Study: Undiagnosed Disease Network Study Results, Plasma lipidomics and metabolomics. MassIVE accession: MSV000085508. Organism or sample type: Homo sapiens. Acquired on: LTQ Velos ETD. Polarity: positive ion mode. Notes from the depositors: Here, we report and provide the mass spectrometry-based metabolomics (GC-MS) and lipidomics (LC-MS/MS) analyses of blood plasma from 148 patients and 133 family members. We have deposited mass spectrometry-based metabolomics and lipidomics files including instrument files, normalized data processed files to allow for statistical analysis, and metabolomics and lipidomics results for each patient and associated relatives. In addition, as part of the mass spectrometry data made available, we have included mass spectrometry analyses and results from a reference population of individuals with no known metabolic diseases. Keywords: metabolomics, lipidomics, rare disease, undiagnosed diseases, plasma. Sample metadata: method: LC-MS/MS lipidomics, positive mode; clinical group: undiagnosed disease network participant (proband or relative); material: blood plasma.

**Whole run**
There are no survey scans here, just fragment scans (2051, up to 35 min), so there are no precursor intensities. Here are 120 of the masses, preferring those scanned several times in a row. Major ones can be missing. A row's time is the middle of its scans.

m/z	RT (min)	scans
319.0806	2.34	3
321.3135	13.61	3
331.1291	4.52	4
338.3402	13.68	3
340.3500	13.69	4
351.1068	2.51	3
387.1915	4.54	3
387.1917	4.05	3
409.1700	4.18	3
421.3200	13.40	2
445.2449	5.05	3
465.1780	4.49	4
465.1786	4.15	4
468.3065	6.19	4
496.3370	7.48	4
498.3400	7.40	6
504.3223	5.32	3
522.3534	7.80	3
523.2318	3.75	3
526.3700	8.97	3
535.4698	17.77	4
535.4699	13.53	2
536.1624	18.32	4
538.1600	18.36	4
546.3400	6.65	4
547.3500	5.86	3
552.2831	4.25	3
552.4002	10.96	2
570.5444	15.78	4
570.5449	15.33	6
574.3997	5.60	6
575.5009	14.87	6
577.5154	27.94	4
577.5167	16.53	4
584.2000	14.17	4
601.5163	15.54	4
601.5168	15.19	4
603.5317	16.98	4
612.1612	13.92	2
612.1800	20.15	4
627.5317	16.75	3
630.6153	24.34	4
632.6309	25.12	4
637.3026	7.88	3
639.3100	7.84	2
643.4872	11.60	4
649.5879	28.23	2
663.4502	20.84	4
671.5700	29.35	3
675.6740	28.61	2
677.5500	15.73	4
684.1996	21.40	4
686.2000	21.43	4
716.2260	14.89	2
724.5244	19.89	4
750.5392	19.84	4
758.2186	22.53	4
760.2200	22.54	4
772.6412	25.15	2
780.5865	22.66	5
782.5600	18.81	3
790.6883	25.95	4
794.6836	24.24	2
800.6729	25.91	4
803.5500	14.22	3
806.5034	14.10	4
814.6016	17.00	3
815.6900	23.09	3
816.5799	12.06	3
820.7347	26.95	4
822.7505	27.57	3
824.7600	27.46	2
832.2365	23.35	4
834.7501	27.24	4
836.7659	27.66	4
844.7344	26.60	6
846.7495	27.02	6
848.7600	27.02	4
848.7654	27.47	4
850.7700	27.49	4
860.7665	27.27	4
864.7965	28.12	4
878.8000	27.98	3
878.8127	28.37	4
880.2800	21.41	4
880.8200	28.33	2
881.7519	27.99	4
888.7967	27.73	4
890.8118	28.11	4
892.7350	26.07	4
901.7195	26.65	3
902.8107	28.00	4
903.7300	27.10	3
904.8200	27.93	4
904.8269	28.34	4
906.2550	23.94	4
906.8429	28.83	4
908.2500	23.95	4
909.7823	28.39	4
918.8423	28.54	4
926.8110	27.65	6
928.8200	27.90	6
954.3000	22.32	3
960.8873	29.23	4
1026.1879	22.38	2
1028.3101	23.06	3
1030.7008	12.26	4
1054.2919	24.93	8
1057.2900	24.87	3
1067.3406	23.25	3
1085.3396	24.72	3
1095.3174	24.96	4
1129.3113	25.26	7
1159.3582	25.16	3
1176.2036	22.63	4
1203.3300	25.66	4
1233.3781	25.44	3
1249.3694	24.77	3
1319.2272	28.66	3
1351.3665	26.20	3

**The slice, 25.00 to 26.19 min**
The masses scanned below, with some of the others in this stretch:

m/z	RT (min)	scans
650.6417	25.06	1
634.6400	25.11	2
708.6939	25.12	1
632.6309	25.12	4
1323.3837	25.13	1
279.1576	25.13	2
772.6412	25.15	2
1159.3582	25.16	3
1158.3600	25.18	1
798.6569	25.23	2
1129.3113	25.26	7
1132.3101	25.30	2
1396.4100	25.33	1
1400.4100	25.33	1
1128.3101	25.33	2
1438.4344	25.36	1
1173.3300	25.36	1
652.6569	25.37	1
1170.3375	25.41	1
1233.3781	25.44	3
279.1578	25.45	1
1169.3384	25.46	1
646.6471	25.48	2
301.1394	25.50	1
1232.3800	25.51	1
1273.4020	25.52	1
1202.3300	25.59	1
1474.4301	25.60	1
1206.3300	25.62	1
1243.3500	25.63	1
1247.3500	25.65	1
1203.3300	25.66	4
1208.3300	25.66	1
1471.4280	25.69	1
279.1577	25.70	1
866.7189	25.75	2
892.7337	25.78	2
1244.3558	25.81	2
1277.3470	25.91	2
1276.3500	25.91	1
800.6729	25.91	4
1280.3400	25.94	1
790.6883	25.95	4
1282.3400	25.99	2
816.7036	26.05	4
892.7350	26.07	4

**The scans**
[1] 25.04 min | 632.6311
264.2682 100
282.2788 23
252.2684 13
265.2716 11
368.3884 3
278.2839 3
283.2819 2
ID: The ion is C42H82NO2+. (p = 1.00).
Peak formulas, by exact mass: m/z 252.2684 C17H34N+; m/z 264.2682 C18H34N+; m/z 282.2788 C18H36NO+

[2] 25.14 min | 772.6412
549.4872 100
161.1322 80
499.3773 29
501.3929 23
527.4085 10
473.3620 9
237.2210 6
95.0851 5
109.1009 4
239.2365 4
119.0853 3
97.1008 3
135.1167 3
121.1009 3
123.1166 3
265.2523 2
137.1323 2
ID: Ion formula probably C48H86NO6+.
Peak formulas, by exact mass: m/z 95.0851 C7H11+; m/z 161.1322 C12H17+; m/z 237.2210 C16H29O+; m/z 473.3620 C30H49O4+; m/z 499.3773 C32H51O4+; m/z 501.3929 C32H53O4+; m/z 527.4085 C34H55O4+; m/z 549.4872 C35H65O4+

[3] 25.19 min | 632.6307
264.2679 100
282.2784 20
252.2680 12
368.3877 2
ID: Fragments are those of a ceramide. Mass fits Cer 18:1;O2/24:0, C42H83NO3, as [M+H-H2O]+. Double-bond positions are not determined.
Peak formulas, by exact mass: m/z 252.2680 C17H34N+; m/z 264.2679 C18H34N+; m/z 282.2784 C18H36NO+

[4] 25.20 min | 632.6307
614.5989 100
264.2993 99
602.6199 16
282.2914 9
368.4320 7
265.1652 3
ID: Reads as inorganic or metal-containing ion. (p = 0.80)

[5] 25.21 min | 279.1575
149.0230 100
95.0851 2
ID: Likely formula C16H22O4 ([M+H]+, ion C16H23O4+). (p = 0.97).
Peak formulas, by exact mass: m/z 149.0230 C8H5O3+

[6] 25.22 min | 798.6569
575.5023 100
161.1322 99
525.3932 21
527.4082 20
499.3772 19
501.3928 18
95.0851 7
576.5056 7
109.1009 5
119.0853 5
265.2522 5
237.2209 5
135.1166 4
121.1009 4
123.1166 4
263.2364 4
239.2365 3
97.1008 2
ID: Ion formula probably C50H88NO6+.
Peak formulas, by exact mass: m/z 95.0851 C7H11+; m/z 109.1009 C8H13+; m/z 119.0853 C9H11+; m/z 121.1009 C9H13+; m/z 135.1166 C10H15+; m/z 161.1322 C12H17+; m/z 237.2209 C16H29O+; m/z 265.2522 C18H33O+; m/z 499.3772 C32H51O4+; m/z 501.3928 C32H53O4+; m/z 525.3932 C34H53O4+; m/z 527.4082 C34H55O4+; m/z 575.5023 C37H67O4+

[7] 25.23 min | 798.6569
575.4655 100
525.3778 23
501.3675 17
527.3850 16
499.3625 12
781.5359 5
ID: The ion is C50H88NO6+. (p = 0.95). Class: Glycerolipids. This scan alone may not settle the call.
Peak formulas, by exact mass: m/z 499.3625 C31H49NO4+•; m/z 525.3778 C33H51NO4+•; m/z 575.4655 C36H63O5+

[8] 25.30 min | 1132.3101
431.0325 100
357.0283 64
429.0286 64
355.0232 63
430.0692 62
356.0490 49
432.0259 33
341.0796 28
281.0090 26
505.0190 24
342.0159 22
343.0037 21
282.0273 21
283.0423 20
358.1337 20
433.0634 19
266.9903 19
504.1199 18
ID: Reads as siloxane background ion. This scan alone may not settle the call. (p = 0.93)

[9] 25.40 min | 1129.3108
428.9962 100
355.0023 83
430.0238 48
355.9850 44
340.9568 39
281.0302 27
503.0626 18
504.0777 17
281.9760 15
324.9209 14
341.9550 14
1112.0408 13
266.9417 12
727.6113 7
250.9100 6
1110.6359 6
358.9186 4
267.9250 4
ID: Reads as siloxane background ion. This scan alone may not settle the call. (p = 0.93)

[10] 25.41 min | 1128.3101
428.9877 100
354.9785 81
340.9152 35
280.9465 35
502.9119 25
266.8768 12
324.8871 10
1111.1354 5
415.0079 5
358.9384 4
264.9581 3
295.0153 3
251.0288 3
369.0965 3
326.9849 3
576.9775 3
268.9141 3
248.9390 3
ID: Reads as siloxane background ion. This scan alone may not settle the call. (p = 0.93)

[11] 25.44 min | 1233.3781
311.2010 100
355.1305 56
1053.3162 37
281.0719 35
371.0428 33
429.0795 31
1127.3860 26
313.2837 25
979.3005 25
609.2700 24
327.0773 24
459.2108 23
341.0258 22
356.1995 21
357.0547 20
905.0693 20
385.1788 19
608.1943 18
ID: Precursor loses C6H12O6 to 1053.3162. Formula: undetermined. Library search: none.

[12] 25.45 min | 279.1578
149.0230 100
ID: Likely formula C16H22O4 ([M+H]+, ion C16H23O4+). (p = 0.95). Class: Benzene and substituted derivatives.
Peak formulas, by exact mass: m/z 149.0230 C8H5O3+
Candidates for C16H22O4 [M+H]+, with the chance of each: Diisobutyl phthalate, CC(C)COC(=O)c1ccccc1C(=O)OCC(C)C (0.29); Dibutyl phthalate, CCCCOC(=O)c1ccccc1C(=O)OCCCC (0.07); Octyl hydrogen phthalate, CCCCCCCCOC(=O)c1ccccc1C(=O)O (0.07); not listed (0.57)

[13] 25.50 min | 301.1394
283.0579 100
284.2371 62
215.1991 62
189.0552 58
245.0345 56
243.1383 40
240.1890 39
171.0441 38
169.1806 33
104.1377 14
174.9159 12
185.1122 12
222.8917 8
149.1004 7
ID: Ion formula probably C16H22NaO4+. This scan alone may not settle the call.

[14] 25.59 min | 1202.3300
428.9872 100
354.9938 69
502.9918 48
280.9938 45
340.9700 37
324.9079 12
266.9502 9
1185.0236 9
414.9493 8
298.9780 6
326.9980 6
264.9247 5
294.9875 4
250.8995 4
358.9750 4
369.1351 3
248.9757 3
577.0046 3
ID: Reads as siloxane background ion. This scan alone may not settle the call. (p = 0.93)

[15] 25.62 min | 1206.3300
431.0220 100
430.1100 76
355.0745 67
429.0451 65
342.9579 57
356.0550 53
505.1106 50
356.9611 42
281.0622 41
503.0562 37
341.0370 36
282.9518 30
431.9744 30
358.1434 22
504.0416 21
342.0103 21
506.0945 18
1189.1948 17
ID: Reads as siloxane background ion. This scan alone may not settle the call. (p = 0.92)

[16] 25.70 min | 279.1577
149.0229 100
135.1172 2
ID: Likely formula C16H22O4 ([M+H]+, ion C16H23O4+). (p = 0.92).
Peak formulas, by exact mass: m/z 149.0229 C8H5O3+

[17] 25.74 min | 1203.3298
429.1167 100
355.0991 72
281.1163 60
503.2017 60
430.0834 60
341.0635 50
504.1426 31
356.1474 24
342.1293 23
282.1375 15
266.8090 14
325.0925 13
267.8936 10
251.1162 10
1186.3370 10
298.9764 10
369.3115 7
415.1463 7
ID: Reads as siloxane background ion. This scan alone may not settle the call. (p = 0.93)

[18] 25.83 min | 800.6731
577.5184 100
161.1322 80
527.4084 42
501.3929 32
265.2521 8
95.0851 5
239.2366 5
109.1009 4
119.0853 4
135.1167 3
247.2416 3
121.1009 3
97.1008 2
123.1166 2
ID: Ion formula probably C50H90NO6+.
Peak formulas, by exact mass: m/z 95.0851 C7H11+; m/z 109.1009 C8H13+; m/z 119.0853 C9H11+; m/z 161.1322 C12H17+; m/z 239.2366 C16H31O+; m/z 265.2521 C18H33O+; m/z 501.3929 C32H53O4+; m/z 527.4084 C34H55O4+; m/z 577.5184 C37H69O4+

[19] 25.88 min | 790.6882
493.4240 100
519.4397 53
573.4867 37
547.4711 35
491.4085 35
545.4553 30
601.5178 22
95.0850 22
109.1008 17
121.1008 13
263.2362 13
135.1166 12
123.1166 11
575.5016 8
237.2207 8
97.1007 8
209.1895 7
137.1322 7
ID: Lipid: TG 46:3 (C49H88O6, [M+NH4]+).
Peak formulas, by exact mass: m/z 95.0850 C7H11+; m/z 97.1007 C7H13+; m/z 109.1008 C8H13+; m/z 121.1008 C9H13+; m/z 123.1166 C9H15+; m/z 135.1166 C10H15+; m/z 137.1322 C10H17+; m/z 209.1895 C14H25O+; m/z 237.2207 C16H29O+; m/z 263.2362 C18H31O+; m/z 491.4085 C31H55O4+; m/z 493.4240 C31H57O4+; m/z 519.4397 C33H59O4+; m/z 545.4553 C35H61O4+; m/z 547.4711 C35H63O4+; m/z 573.4867 C37H65O4+; m/z 575.5016 C37H67O4+; m/z 601.5178 C39H69O4+

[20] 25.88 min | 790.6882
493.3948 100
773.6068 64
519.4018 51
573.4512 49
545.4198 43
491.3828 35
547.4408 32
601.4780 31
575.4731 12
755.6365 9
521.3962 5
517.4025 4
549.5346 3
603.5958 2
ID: The ion is C49H92NO6+. This scan alone may not settle the call. Some main peaks are unassigned, so the spectrum may be mixed.

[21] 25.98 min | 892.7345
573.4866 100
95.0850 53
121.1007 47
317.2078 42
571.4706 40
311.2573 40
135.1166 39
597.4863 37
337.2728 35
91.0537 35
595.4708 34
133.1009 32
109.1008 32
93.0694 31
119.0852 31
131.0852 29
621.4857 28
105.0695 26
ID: [M+NH4]+ of TG 54:8, C57H94O6 (rule-based lipid annotation). Only the total of carbons and double bonds is known.
Peak formulas, by exact mass: m/z 91.0537 C7H7+; m/z 93.0694 C7H9+; m/z 95.0850 C7H11+; m/z 105.0695 C8H9+; m/z 109.1008 C8H13+; m/z 119.0852 C9H11+; m/z 121.1007 C9H13+; m/z 131.0852 C10H11+; m/z 133.1009 C10H13+; m/z 135.1166 C10H15+; m/z 311.2573 C19H35O3+; m/z 337.2728 C21H37O3+; m/z 571.4706 C37H63O4+; m/z 573.4866 C37H65O4+; m/z 595.4708 C39H63O4+; m/z 597.4863 C39H65O4+; m/z 621.4857 C41H65O4+

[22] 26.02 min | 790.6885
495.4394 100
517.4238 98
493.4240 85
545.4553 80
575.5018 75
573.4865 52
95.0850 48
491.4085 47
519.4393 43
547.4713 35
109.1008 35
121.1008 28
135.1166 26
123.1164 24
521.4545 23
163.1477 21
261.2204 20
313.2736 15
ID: Level 3: TG 46:3 | C49H88O6 | [M+NH4]+.
Peak formulas, by exact mass: m/z 95.0850 C7H11+; m/z 109.1008 C8H13+; m/z 121.1008 C9H13+; m/z 123.1164 C9H15+; m/z 135.1166 C10H15+; m/z 163.1477 C12H19+; m/z 261.2204 C18H29O+; m/z 313.2736 C19H37O3+; m/z 491.4085 C31H55O4+; m/z 493.4240 C31H57O4+; m/z 495.4394 C31H59O4+; m/z 517.4238 C33H57O4+; m/z 519.4393 C33H59O4+; m/z 521.4545 C33H61O4+; m/z 545.4553 C35H61O4+; m/z 547.4713 C35H63O4+; m/z 573.4865 C37H65O4+; m/z 575.5018 C37H67O4+

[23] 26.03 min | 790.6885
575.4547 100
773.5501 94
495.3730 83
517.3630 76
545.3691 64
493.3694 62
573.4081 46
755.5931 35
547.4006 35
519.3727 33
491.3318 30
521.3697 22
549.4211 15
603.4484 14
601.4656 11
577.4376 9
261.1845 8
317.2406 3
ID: Ion formula probably C49H92NO6+. Some main peaks are unassigned, so the spectrum may be mixed.

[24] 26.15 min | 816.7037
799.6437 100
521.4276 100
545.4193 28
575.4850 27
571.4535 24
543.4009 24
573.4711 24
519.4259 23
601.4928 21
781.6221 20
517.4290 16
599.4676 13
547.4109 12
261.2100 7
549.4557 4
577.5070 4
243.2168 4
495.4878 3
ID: Ion formula probably C51H94NO6+. Some main peaks are unassigned, so the spectrum may be mixed.

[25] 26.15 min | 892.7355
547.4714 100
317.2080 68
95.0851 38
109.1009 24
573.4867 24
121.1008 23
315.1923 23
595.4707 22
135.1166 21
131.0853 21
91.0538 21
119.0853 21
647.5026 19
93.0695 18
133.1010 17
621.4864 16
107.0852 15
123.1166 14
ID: Level 3: TG 54:8 | C57H94O6 | [M+NH4]+.
Peak formulas, by exact mass: m/z 91.0538 C7H7+; m/z 93.0695 C7H9+; m/z 95.0851 C7H11+; m/z 107.0852 C8H11+; m/z 109.1009 C8H13+; m/z 119.0853 C9H11+; m/z 121.1008 C9H13+; m/z 123.1166 C9H15+; m/z 131.0853 C10H11+; m/z 133.1010 C10H13+; m/z 135.1166 C10H15+; m/z 547.4714 C35H63O4+; m/z 573.4867 C37H65O4+; m/z 595.4707 C39H63O4+; m/z 621.4864 C41H65O4+; m/z 647.5026 C43H67O4+

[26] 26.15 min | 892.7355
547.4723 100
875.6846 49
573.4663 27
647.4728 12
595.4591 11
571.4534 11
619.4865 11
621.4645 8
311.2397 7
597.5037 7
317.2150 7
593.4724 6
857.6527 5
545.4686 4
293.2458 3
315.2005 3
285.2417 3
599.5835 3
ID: Likely formula C57H94O6 ([M+NH4]+, ion C57H98NO6+). (p = 0.97). Class: Glycerolipids.
Peak formulas, by exact mass: m/z 545.4686 C39H61O+; m/z 547.4723 C35H63O4+; m/z 573.4663 C40H61O2+; m/z 595.4591 C38H61NO4+•

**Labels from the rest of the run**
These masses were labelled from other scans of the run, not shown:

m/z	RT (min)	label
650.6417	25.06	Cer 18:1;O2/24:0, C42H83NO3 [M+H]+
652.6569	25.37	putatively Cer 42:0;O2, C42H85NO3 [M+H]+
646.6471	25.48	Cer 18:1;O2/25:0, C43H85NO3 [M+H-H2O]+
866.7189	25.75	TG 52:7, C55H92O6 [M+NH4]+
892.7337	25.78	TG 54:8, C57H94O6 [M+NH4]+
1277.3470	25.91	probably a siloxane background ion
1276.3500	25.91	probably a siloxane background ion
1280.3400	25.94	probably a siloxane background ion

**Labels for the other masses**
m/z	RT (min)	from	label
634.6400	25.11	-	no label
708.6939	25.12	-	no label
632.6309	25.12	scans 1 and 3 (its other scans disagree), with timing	probably [M+H-H2O]+ of the molecule that gives 650.6417 (Cer 18:1;O2/24:0)
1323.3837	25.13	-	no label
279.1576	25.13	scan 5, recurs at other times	probably C16H22O4 [M+H]+ (perhaps background, or a peak's tail)
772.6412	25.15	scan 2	tentatively C48H86NO6+
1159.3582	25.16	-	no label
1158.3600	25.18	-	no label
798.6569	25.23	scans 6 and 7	tentatively C50H88NO6+
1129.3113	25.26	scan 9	probably a siloxane background ion
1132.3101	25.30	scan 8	probably a siloxane background ion
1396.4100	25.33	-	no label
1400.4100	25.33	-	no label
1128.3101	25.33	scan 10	probably a siloxane background ion
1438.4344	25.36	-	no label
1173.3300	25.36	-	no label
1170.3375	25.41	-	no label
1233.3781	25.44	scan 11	no label
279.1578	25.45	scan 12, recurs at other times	probably C16H22O4 [M+H]+ (perhaps background, or a peak's tail)
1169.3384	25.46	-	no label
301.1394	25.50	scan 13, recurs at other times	tentatively C16H22NaO4+ (perhaps background, or a peak's tail)
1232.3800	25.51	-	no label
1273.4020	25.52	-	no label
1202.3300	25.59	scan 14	probably a siloxane background ion
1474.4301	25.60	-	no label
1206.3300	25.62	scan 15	probably a siloxane background ion
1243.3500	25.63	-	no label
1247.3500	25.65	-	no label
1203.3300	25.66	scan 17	probably a siloxane background ion
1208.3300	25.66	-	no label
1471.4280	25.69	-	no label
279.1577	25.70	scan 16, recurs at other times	probably C16H22O4 [M+H]+ (perhaps background, or a peak's tail)
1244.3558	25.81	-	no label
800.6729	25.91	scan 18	tentatively C50H90NO6+
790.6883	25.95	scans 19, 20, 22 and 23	TG 46:3, C49H88O6 [M+NH4]+
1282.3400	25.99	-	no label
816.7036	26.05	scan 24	tentatively C51H94NO6+ (the spectrum may be mixed)
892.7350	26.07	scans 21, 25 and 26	TG 54:8, C57H94O6 [M+NH4]+

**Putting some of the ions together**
- At 25.06 min, 2 masses probably come from one molecule, Cer 18:1;O2/24:0 (C42H83NO3): 650.6417 [M+H]+ and 632.6309 [M+H-H2O]+.